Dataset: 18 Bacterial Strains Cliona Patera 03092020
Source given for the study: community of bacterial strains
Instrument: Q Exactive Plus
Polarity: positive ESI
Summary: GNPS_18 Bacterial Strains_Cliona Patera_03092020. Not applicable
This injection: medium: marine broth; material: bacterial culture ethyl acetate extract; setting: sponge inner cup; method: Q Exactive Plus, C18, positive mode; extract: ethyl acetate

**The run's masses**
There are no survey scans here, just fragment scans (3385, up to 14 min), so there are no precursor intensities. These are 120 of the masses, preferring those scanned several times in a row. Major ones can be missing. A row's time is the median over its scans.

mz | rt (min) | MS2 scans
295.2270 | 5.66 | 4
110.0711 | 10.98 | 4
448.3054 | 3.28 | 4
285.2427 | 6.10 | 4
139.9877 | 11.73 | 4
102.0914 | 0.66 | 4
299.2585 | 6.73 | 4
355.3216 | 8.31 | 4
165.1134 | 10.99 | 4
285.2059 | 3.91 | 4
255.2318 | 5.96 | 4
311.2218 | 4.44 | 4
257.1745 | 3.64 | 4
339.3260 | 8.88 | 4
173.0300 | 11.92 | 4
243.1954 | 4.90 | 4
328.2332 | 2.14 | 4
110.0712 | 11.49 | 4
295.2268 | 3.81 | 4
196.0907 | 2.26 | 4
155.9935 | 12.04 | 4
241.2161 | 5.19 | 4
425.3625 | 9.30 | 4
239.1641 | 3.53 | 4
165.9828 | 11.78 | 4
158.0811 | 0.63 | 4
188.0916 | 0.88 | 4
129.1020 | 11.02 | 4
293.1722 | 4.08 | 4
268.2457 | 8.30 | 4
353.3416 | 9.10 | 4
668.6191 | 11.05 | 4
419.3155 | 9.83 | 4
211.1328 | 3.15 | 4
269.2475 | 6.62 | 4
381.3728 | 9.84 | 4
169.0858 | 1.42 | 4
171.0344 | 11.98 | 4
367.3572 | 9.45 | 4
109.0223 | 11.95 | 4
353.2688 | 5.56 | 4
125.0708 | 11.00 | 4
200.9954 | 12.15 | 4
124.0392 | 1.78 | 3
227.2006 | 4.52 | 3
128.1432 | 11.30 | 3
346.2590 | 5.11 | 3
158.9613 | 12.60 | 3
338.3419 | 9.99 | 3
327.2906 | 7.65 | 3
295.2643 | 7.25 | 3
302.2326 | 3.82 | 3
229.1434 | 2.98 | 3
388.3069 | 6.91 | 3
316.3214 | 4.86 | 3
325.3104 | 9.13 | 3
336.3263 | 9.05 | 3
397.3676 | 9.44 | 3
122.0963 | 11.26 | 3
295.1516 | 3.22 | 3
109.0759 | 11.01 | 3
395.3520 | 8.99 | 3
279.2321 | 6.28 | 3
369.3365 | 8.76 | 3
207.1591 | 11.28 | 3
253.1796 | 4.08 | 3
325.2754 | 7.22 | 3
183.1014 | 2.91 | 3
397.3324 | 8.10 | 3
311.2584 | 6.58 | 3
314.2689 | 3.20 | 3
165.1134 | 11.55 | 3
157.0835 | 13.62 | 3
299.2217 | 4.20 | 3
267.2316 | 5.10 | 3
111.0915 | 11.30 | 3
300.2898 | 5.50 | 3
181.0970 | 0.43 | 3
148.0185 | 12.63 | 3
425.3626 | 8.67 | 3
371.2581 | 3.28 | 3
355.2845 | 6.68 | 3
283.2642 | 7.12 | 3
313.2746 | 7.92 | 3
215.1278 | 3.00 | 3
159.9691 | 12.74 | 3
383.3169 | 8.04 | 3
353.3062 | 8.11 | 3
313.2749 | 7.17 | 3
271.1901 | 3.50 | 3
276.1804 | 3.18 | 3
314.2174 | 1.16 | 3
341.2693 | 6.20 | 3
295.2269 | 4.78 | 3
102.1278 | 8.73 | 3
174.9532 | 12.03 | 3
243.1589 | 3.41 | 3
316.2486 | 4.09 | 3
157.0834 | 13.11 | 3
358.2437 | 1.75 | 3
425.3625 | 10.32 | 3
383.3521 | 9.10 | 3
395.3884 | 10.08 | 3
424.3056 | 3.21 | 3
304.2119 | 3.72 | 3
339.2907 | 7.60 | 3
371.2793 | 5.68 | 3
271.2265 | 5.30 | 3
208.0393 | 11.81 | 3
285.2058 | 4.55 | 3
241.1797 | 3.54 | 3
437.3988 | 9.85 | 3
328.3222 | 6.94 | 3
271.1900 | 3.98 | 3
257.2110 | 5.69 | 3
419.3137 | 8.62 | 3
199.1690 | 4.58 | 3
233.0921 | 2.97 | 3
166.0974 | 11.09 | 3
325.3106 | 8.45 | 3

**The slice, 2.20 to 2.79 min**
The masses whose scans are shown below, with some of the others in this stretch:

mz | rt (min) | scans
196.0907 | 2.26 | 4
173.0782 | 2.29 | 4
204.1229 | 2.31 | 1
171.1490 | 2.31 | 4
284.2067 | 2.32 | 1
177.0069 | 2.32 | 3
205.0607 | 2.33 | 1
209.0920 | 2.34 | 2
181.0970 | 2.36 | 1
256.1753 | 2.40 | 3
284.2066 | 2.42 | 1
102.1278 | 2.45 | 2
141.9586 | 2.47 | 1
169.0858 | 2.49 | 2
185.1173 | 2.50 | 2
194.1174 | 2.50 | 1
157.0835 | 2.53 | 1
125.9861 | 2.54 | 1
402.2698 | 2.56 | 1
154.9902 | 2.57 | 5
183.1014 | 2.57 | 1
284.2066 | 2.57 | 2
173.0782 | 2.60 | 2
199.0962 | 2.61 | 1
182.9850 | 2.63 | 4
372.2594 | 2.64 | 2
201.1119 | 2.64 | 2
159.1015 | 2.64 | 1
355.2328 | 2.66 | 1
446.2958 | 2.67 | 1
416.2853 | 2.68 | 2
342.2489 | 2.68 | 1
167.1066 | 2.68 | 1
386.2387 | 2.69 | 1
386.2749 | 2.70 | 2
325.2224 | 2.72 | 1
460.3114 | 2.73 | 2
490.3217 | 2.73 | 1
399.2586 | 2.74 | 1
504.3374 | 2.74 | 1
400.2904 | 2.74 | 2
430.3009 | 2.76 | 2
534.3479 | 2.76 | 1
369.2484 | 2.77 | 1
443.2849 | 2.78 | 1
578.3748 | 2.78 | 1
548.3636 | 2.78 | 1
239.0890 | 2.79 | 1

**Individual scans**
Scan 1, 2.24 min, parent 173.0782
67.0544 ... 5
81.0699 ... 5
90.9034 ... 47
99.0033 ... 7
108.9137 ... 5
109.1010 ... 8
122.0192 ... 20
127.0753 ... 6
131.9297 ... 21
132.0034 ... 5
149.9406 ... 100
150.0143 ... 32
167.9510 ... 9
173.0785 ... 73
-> Tentative composition C6H14NaO4+. Some main peaks are unassigned, so the spectrum may be mixed.

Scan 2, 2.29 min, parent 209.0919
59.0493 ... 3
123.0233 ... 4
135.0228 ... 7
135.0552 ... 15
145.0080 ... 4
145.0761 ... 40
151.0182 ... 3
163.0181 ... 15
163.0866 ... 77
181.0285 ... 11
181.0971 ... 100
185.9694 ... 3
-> Likely formula C10H12N2O3 ([M+H]+, ion C10H13N2O3+).
Ranked candidates for C10H12N2O3 [M+H]+: 6-(3-hydroxypyrrolidin-1-yl)pyridine-2-carboxylic acid, O=C(O)c1cccc(N2CCC(O)C2)n1, p=0.26 | none of these, p=0.74
Peak formulas, by exact mass: 181.0971: C9H13N2O2+ (loss of CO) | 163.0866: C9H11N2O+ (loss of CH2O2) | 145.0761: C9H9N2+ (loss of CH2O2 + H2O) | 135.0552: C7H7N2O+ (loss of C3H6O2)

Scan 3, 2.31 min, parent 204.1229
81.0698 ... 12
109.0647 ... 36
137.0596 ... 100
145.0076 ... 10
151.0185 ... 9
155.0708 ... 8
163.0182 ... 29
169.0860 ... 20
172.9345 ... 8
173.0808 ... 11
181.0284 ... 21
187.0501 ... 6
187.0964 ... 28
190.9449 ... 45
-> Likely formula C9H14O4 ([M+NH4]+, ion C9H18NO4+).
Ranked candidates for C9H14O4 [M+NH4]+: COC(=O)C12CCC(C)(O1)C(O)C2, p=0.09 | methyl 4-(5-oxooxolan-2-yl)butanoate, COC(=O)CCCC1CCC(=O)O1, p=0.06 | none of these, p=0.85
Peak formulas, by exact mass: 187.0964: C9H15O4+ (loss of NH3) | 173.0808: C8H13O4+ (loss of CH5N) | 169.0860: C9H13O3+ (loss of H2O + NH3) | 155.0708: C8H11O3+ | 137.0596: C8H9O2+ | 109.0647: C7H9O+ | 81.0698: C6H9+

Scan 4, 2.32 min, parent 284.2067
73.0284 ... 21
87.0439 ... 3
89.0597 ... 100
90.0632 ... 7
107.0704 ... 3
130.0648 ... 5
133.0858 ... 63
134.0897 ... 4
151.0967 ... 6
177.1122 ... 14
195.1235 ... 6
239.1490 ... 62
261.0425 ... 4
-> Likely formula C12H26O6 ([M+NH4]+, ion C12H30NO6+). Likely class: Organooxygen compounds.
Ranked candidates for C12H26O6 [M+NH4]+: 3,6,9,12,15-Pentaoxaheptadecan-1-ol, CCOCCOCCOCCOCCOCCO, p=0.33 | none of these, p=0.67
Peak formulas, by exact mass: 239.1490: C10H23O6+ (loss of C2H7N) | 195.1235: C8H19O5+ (loss of C4H11NO) | 151.0967: C6H15O4+ | 133.0858: C6H13O3+ | 89.0597: C4H9O2+ | 73.0284: C3H5O2+

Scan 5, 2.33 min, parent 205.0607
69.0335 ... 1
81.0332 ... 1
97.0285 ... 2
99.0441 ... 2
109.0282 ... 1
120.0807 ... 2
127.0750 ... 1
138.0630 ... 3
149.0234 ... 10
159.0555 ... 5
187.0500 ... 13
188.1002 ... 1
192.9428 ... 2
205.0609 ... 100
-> Likely formula C10H8N2O3 ([M+H]+, ion C10H9N2O3+).
Peak formulas, by exact mass: 205.0609: precursor | 187.0500: C10H7N2O2+ (loss of H2O) | 159.0555: C9H7N2O+ (loss of CH2O2) | 149.0234: C8H5O3+ (loss of C2H4N2) | 109.0282: C6H5O2+ (loss of C4H4N2O) | 97.0285: C5H5O2+ | 81.0332: C5H5O+ | 69.0335: C4H5O+

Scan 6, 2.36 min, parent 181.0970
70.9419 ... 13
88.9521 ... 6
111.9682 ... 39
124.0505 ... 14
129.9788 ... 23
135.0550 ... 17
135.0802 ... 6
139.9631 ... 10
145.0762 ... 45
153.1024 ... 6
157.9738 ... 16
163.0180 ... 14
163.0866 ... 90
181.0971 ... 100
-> The ion is C9H13N2O2+. Possibly formed in the source.
Peak formulas, by exact mass: 181.0971: precursor | 163.0866: C9H11N2O+ (loss of H2O) | 153.1024: C8H13N2O+ (loss of CO) | 145.0762: C9H9N2+ (loss of 2 H2O) | 135.0550: C7H7N2O+ (loss of C2H6O)

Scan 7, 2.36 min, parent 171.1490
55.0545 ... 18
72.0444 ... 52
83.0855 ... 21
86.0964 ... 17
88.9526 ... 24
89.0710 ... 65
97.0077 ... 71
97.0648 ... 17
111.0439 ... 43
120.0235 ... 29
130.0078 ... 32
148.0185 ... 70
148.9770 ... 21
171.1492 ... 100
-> Tentative composition C9H19N2O+. This ion alone may not settle the call.

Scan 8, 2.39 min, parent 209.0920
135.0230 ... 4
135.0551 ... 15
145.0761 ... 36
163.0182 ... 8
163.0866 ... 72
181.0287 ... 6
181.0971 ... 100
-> Likely formula C10H12N2O3 ([M+H]+, ion C10H13N2O3+).
Ranked candidates for C10H12N2O3 [M+H]+: 6-(3-hydroxypyrrolidin-1-yl)pyridine-2-carboxylic acid, O=C(O)c1cccc(N2CCC(O)C2)n1, p=0.26 | none of these, p=0.74
Peak formulas, by exact mass: 181.0971: C9H13N2O2+ (loss of CO) | 163.0866: C9H11N2O+ (loss of CH2O2) | 145.0761: C9H9N2+ (loss of CH2O2 + H2O) | 135.0551: C7H7N2O+ (loss of C3H6O2)

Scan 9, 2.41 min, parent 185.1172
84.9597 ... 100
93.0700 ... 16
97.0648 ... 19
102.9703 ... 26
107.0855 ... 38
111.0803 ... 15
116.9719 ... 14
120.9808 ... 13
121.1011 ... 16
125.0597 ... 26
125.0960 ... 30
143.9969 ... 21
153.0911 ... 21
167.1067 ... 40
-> Mass differences fit H2O to 167.1067, CH4O to 153.0911, C2H4O2 to 125.0960. Low-mass fragments fit 107.0855 C8H11+, 97.0648 C6H9O+, 93.0700 C7H9+.

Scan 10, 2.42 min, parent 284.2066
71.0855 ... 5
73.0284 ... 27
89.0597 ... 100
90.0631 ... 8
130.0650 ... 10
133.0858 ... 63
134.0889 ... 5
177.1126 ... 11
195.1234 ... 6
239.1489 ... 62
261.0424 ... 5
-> Likely formula C12H26O6 ([M+NH4]+, ion C12H30NO6+).
Ranked candidates for C12H26O6 [M+NH4]+: 3,6,9,12,15-Pentaoxaheptadecan-1-ol, CCOCCOCCOCCOCCOCCO, p=0.33 | none of these, p=0.67
Peak formulas, by exact mass: 239.1489: C10H23O6+ (loss of C2H7N) | 195.1234: C8H19O5+ (loss of C4H11NO) | 133.0858: C6H13O3+ | 89.0597: C4H9O2+ | 73.0284: C3H5O2+ | 71.0855: C5H11+

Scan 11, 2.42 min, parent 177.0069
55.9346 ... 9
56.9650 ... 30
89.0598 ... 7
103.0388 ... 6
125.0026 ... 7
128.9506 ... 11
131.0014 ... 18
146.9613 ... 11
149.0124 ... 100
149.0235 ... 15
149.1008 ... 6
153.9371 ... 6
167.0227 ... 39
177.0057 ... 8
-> Likely metal adduct ion.

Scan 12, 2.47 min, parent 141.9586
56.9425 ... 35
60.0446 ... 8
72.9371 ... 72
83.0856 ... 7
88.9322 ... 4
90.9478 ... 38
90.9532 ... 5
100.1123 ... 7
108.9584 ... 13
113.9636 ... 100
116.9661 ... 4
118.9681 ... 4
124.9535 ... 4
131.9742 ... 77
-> Likely inorganic or metal-containing ion.

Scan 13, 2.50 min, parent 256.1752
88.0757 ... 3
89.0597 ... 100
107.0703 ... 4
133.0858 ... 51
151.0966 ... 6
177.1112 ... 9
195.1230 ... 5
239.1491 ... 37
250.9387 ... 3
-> Likely pentaethylene glycol, OCCOCCOCCOCCOCCO (C10H22O6, [M+NH4]+). Likely class: Organooxygen compounds.
Ranked candidates for C10H22O6 [M+NH4]+: pentaethylene glycol, OCCOCCOCCOCCOCCO, p=0.74 | none of these, p=0.26
Peak formulas, by exact mass: 239.1491: C10H23O6+ (loss of NH3) | 195.1230: C8H19O5+ (loss of C2H7NO) | 151.0966: C6H15O4+ | 133.0858: C6H13O3+ | 89.0597: C4H9O2+

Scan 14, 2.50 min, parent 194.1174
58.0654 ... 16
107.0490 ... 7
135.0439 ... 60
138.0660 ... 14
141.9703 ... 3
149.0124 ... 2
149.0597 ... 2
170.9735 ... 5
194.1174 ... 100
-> Tentatively (4-carboxyphenyl)methyl-trimethylazanium, C[N+](C)(C)Cc1ccc(C(=O)O)cc1 or a related isomer (C11H16NO2, [M]+).
Ranked candidates for C11H16NO2 [M]+: (4-carboxyphenyl)methyl-trimethylazanium, C[N+](C)(C)Cc1ccc(C(=O)O)cc1, p=0.33 | (3-carboxyphenyl)methyl-trimethylazanium, C[N+](C)(C)Cc1cccc(C(=O)O)c1, p=0.06 | none of these, p=0.61
Peak formulas, by exact mass: 194.1174: precursor | 135.0439: C8H7O2+ (loss of C3H9N) | 107.0490: C7H7O+ (loss of C4H9NO) | 58.0654: C3H8N+

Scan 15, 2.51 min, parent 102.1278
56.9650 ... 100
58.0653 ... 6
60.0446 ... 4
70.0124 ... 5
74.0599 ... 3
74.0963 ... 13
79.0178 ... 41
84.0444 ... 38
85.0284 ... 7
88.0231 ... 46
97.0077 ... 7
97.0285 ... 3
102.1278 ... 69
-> Tentative composition C6H16N+. Some main peaks are unassigned, so the spectrum may be mixed.

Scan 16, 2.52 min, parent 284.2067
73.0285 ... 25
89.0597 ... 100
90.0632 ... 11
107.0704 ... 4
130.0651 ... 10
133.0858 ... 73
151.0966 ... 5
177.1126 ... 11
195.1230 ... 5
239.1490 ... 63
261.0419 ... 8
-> Likely formula C12H26O6 ([M+NH4]+, ion C12H30NO6+). Likely class: Organooxygen compounds.
Ranked candidates for C12H26O6 [M+NH4]+: 3,6,9,12,15-Pentaoxaheptadecan-1-ol, CCOCCOCCOCCOCCOCCO, p=0.33 | none of these, p=0.67
Peak formulas, by exact mass: 239.1490: C10H23O6+ (loss of C2H7N) | 195.1230: C8H19O5+ (loss of C4H11NO) | 151.0966: C6H15O4+ | 133.0858: C6H13O3+ | 107.0704: C4H11O3+ | 89.0597: C4H9O2+ | 73.0285: C3H5O2+

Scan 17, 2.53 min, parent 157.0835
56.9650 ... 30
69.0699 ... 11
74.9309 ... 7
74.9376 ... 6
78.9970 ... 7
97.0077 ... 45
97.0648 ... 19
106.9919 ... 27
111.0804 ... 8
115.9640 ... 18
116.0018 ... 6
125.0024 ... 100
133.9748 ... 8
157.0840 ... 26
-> Tentative composition C6H14NaO3+. Some main peaks are unassigned, so the spectrum may be mixed.

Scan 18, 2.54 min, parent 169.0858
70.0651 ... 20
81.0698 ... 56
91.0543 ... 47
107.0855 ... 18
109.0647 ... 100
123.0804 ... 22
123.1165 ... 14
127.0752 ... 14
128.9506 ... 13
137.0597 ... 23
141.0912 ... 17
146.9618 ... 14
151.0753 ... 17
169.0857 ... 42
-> Formula C9H12O3 ([M+H]+), rings plus double bonds: 4. No structure assigned.
Peak formulas, by exact mass: 169.0857: precursor | 151.0753: C9H11O2+ (loss of H2O) | 141.0912: C8H13O2+ (loss of CO) | 137.0597: C8H9O2+ (loss of CH4O) | 127.0752: C7H11O2+ (loss of C2H2O) | 123.0804: C8H11O+ (loss of CH2O2) | 109.0647: C7H9O+ (loss of C2H4O2) | 107.0855: C8H11+ (loss of CH2O3) | 91.0543: C7H7+ (loss of C2H6O3) | 81.0698: C6H9+ (loss of C3H4O3)

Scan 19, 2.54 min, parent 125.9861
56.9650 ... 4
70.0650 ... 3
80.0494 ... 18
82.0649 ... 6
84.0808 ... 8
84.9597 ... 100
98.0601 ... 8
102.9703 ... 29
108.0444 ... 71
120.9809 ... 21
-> Likely calcium adduct ion: CaC3H4NO2+.

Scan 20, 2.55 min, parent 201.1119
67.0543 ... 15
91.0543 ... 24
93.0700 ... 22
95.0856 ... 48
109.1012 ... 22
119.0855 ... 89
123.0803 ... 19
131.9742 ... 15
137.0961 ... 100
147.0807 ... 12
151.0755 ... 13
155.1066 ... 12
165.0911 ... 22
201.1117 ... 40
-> The ion is C10H17O4+.
Peak formulas, by exact mass: 201.1117: precursor | 165.0911: C10H13O2+ (loss of 2 H2O) | 155.1066: C9H15O2+ (loss of CH2O2) | 151.0755: C9H11O2+ | 147.0807: C10H11O+ (loss of 3 H2O) | 137.0961: C9H13O+ (loss of CH2O2 + H2O) | 123.0803: C8H11O+ (loss of C2H6O3) | 119.0855: C9H11+ | 109.1012: C8H13+ (loss of C2H4O4) | 95.0856: C7H11+ | 93.0700: C7H9+ | 91.0543: C7H7+ | 67.0543: C5H7+

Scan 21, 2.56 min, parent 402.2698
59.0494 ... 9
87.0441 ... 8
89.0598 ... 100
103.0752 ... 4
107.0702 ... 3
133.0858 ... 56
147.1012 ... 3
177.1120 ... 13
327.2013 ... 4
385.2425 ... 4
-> Likely formula C17H36O9 ([M+NH4]+, ion C17H40NO9+). Likely class: Organooxygen compounds.
Ranked candidates for C17H36O9 [M+NH4]+: COCCOCCOCCOCCOCCOCCOCCOCCO, p=0.23 | OCCOCCOCCOCCCOCCOCCOCCOCCO (in silico), p=0.06 | OCCOCCOCCCOCCOCCOCCOCCOCCO (in silico), p=0.03 | none of these, p=0.68
Peak formulas, by exact mass: 177.1120: C8H17O4+ | 133.0858: C6H13O3+ | 103.0752: C5H11O2+ | 89.0598: C4H9O2+ | 87.0441: C4H7O2+ | 59.0494: C3H7O+

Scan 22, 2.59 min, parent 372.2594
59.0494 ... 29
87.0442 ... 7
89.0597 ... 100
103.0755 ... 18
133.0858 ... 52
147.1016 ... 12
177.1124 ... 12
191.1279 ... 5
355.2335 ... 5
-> Likely formula C16H34O8 ([M+NH4]+, ion C16H38NO8+). Likely class: Organooxygen compounds.
Ranked candidates for C16H34O8 [M+NH4]+: COCCOCCOCCOCCOCCOCCOCCOC, p=0.08 | CC(O)COC(C)COCCOCCOCCOCCOCCO (in silico), p=0.06 | OCCCOCCOCCOCCOCCOCCOCCCO, p=0.04 | none of these, p=0.82
Peak formulas, by exact mass: 355.2335: C16H35O8+ (loss of NH3) | 191.1279: C9H19O4+ | 177.1124: C8H17O4+ | 147.1016: C7H15O3+ | 133.0858: C6H13O3+ | 103.0755: C5H11O2+ | 89.0597: C4H9O2+ | 87.0442: C4H7O2+ | 59.0494: C3H7O+

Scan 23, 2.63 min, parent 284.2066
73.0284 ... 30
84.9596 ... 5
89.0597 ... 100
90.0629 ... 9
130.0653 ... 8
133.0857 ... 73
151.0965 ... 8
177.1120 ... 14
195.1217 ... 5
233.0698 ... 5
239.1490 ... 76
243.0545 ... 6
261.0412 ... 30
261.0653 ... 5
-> Likely formula C12H26O6 ([M+NH4]+, ion C12H30NO6+). Likely class: Organooxygen compounds.
Ranked candidates for C12H26O6 [M+NH4]+: 3,6,9,12,15-Pentaoxaheptadecan-1-ol, CCOCCOCCOCCOCCOCCO, p=0.33 | none of these, p=0.67
Peak formulas, by exact mass: 239.1490: C10H23O6+ (loss of C2H7N) | 151.0965: C6H15O4+ | 133.0857: C6H13O3+ | 89.0597: C4H9O2+ | 73.0284: C3H5O2+

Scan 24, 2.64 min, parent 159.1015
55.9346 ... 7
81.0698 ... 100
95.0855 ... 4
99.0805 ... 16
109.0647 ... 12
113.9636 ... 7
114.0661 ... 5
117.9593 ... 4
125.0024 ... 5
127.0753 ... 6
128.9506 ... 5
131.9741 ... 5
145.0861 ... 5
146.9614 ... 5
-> Tentative composition C8H15O3+. This spectrum alone may not be enough to confirm it.
Peak formulas, by exact mass: 145.0861: C7H13O3+ (loss of CH2) | 127.0753: C7H11O2+ (loss of CH4O) | 109.0647: C7H9O+ | 99.0805: C6H11O+ (loss of C2H4O2) | 81.0698: C6H9+ (loss of C2H6O3)

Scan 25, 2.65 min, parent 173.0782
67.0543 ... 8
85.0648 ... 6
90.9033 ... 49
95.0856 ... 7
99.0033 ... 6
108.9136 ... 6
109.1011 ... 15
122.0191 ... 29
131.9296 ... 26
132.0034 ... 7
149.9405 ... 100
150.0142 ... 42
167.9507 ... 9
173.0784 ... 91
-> The ion is C6H14NaO4+. This ion alone may not settle the call. Some main peaks are unassigned, so the spectrum may be mixed.

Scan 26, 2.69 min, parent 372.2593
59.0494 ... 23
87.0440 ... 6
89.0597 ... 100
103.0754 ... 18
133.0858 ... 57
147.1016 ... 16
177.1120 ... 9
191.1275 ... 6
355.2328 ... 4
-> Likely formula C16H34O8 ([M+NH4]+, ion C16H38NO8+). Likely class: Organooxygen compounds.
Ranked candidates for C16H34O8 [M+NH4]+: COCCOCCOCCOCCOCCOCCOCCOC, p=0.08 | CC(O)COC(C)COCCOCCOCCOCCOCCO (in silico), p=0.06 | OCCCOCCOCCOCCOCCOCCOCCCO, p=0.04 | none of these, p=0.82
Peak formulas, by exact mass: 191.1275: C9H19O4+ | 177.1120: C8H17O4+ | 147.1016: C7H15O3+ | 133.0858: C6H13O3+ | 103.0754: C5H11O2+ | 89.0597: C4H9O2+ | 87.0440: C4H7O2+ | 59.0494: C3H7O+

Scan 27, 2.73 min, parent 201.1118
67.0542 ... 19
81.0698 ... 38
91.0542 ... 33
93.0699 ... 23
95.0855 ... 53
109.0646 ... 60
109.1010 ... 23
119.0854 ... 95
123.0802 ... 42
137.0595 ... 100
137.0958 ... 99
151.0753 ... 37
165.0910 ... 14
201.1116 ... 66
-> Likely formula C10H16O4 ([M+H]+, ion C10H17O4+).
Peak formulas, by exact mass: 201.1116: precursor | 165.0910: C10H13O2+ (loss of 2 H2O) | 151.0753: C9H11O2+ | 137.0958: C9H13O+ (loss of CH2O2 + H2O) | 137.0595: C8H9O2+ | 123.0802: C8H11O+ (loss of C2H6O3) | 119.0854: C9H11+ | 109.1010: C8H13+ (loss of C2H4O4) | 109.0646: C7H9O+ (loss of C3H8O3) | 95.0855: C7H11+ | 93.0699: C7H9+ | 91.0542: C7H7+ | 81.0698: C6H9+ | 67.0542: C5H7+

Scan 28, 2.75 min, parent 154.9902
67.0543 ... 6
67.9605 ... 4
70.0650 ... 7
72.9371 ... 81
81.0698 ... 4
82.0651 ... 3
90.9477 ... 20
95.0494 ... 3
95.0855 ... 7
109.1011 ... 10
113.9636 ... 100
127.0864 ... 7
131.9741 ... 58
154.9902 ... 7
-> Likely inorganic or metal-containing ion.

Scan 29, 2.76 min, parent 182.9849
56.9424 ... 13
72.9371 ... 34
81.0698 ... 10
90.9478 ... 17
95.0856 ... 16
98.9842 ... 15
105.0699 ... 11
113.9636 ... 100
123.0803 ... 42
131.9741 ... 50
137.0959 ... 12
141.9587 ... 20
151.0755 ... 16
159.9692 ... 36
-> Likely inorganic or metal-containing ion. This scan alone may not settle the call.

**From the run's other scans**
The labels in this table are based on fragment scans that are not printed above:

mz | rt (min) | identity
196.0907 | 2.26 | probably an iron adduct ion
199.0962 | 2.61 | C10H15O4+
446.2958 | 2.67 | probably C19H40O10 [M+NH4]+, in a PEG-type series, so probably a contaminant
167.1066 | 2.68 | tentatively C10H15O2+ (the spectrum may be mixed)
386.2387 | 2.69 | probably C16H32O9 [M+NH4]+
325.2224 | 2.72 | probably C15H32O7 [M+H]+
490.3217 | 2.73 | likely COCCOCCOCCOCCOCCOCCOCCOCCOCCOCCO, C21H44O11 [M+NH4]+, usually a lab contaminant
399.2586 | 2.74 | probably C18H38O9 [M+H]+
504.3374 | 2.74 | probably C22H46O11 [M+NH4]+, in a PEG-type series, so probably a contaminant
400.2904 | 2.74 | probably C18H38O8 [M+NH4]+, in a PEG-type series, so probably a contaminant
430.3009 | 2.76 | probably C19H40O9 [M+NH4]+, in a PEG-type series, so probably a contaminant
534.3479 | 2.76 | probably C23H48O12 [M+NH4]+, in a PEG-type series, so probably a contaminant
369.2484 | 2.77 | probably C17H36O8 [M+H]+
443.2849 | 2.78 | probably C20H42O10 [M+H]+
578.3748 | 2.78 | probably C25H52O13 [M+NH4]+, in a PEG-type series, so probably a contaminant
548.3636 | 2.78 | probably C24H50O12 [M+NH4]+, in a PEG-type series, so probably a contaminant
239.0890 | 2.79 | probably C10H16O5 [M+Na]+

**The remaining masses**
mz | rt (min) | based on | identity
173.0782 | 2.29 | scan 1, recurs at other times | tentatively C6H14NaO4+ (the spectrum may be mixed) (perhaps background, or a peak's tail)
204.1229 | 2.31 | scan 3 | probably C9H14O4 [M+NH4]+
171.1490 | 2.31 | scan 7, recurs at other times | tentatively C9H19N2O+ (perhaps background, or a peak's tail)
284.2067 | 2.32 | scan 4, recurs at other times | probably C12H26O6 [M+NH4]+ (perhaps background, or a peak's tail)
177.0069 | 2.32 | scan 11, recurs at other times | probably a metal adduct ion (perhaps background, or a peak's tail)
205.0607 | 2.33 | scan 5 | probably C10H8N2O3 [M+H]+
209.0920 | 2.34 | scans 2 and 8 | probably C10H12N2O3 [M+H]+
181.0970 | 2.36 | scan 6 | C9H13N2O2+
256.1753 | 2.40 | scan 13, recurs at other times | likely pentaethylene glycol, C10H22O6 [M+NH4]+, usually a lab contaminant (perhaps background, or a peak's tail)
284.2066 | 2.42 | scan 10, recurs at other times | probably C12H26O6 [M+NH4]+ (perhaps background, or a peak's tail)
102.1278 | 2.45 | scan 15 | tentatively C6H16N+ (the spectrum may be mixed)
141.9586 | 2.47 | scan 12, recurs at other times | probably an inorganic or metal-containing ion (perhaps background, or a peak's tail)
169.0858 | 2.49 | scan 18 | probably C9H12O3 [M+H]+
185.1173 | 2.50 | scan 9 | not assigned
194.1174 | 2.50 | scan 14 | tentatively (4-carboxyphenyl)methyl-trimethylazanium or an isomer, C11H16NO2 [M]+, usually a lab contaminant
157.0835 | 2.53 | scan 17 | tentatively C6H14NaO3+ (the spectrum may be mixed)
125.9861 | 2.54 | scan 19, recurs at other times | probably a calcium adduct ion (perhaps background, or a peak's tail)
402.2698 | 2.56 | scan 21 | probably C17H36O9 [M+NH4]+, in a PEG-type series, so probably a contaminant
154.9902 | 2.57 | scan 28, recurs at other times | probably an inorganic or metal-containing ion (perhaps background, or a peak's tail)
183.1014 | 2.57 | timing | probably [M+H-H2O]+ of the molecule that gives 201.1119 (C10H16O4)
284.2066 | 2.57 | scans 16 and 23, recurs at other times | probably C12H26O6 [M+NH4]+ (perhaps background, or a peak's tail)
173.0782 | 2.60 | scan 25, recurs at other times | probably C6H14NaO4+ (the spectrum may be mixed) (perhaps background, or a peak's tail)
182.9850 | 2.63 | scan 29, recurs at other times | probably an inorganic or metal-containing ion (perhaps background, or a peak's tail)
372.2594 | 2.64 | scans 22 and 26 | probably C16H34O8 [M+NH4]+, in a PEG-type series, so probably a contaminant
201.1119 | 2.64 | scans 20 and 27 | probably C10H16O4 [M+H]+
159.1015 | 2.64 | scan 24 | tentatively C8H15O3+
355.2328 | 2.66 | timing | probably [M+H]+ of the molecule that gives 372.2594 (C16H34O8), in a PEG-type series, so probably a contaminant
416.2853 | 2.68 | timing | probably [M+NH4]+ of the molecule that gives 399.2586 (C18H38O9)
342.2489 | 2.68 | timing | probably [M+NH4]+ of the molecule that gives 325.2224 (C15H32O7)
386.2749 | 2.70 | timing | probably [M+NH4]+ of the molecule that gives 369.2484 (C17H36O8)
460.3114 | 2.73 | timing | probably [M+NH4]+ of the molecule that gives 443.2849 (C20H42O10)

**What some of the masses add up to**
- At 2.64 min, 2 masses probably come from one molecule, C16H34O8, in a PEG-type series, so probably a contaminant: 372.2594 [M+NH4]+ and 355.2328 [M+H]+.
- At 2.64 min, 2 masses probably come from one molecule, C10H16O4: 201.1119 [M+H]+ and 183.1014 [M+H-H2O]+.
- At 2.72 min, 2 masses probably come from one molecule, C15H32O7: 325.2224 [M+H]+ and 342.2489 [M+NH4]+.
- At 2.74 min, 2 masses probably come from one molecule, C18H38O9: 399.2586 [M+H]+ and 416.2853 [M+NH4]+.
- At 2.77 min, 2 masses probably come from one molecule, C17H36O8: 369.2484 [M+H]+ and 386.2749 [M+NH4]+.
- At 2.78 min, 2 masses probably come from one molecule, C20H42O10: 443.2849 [M+H]+ and 460.3114 [M+NH4]+.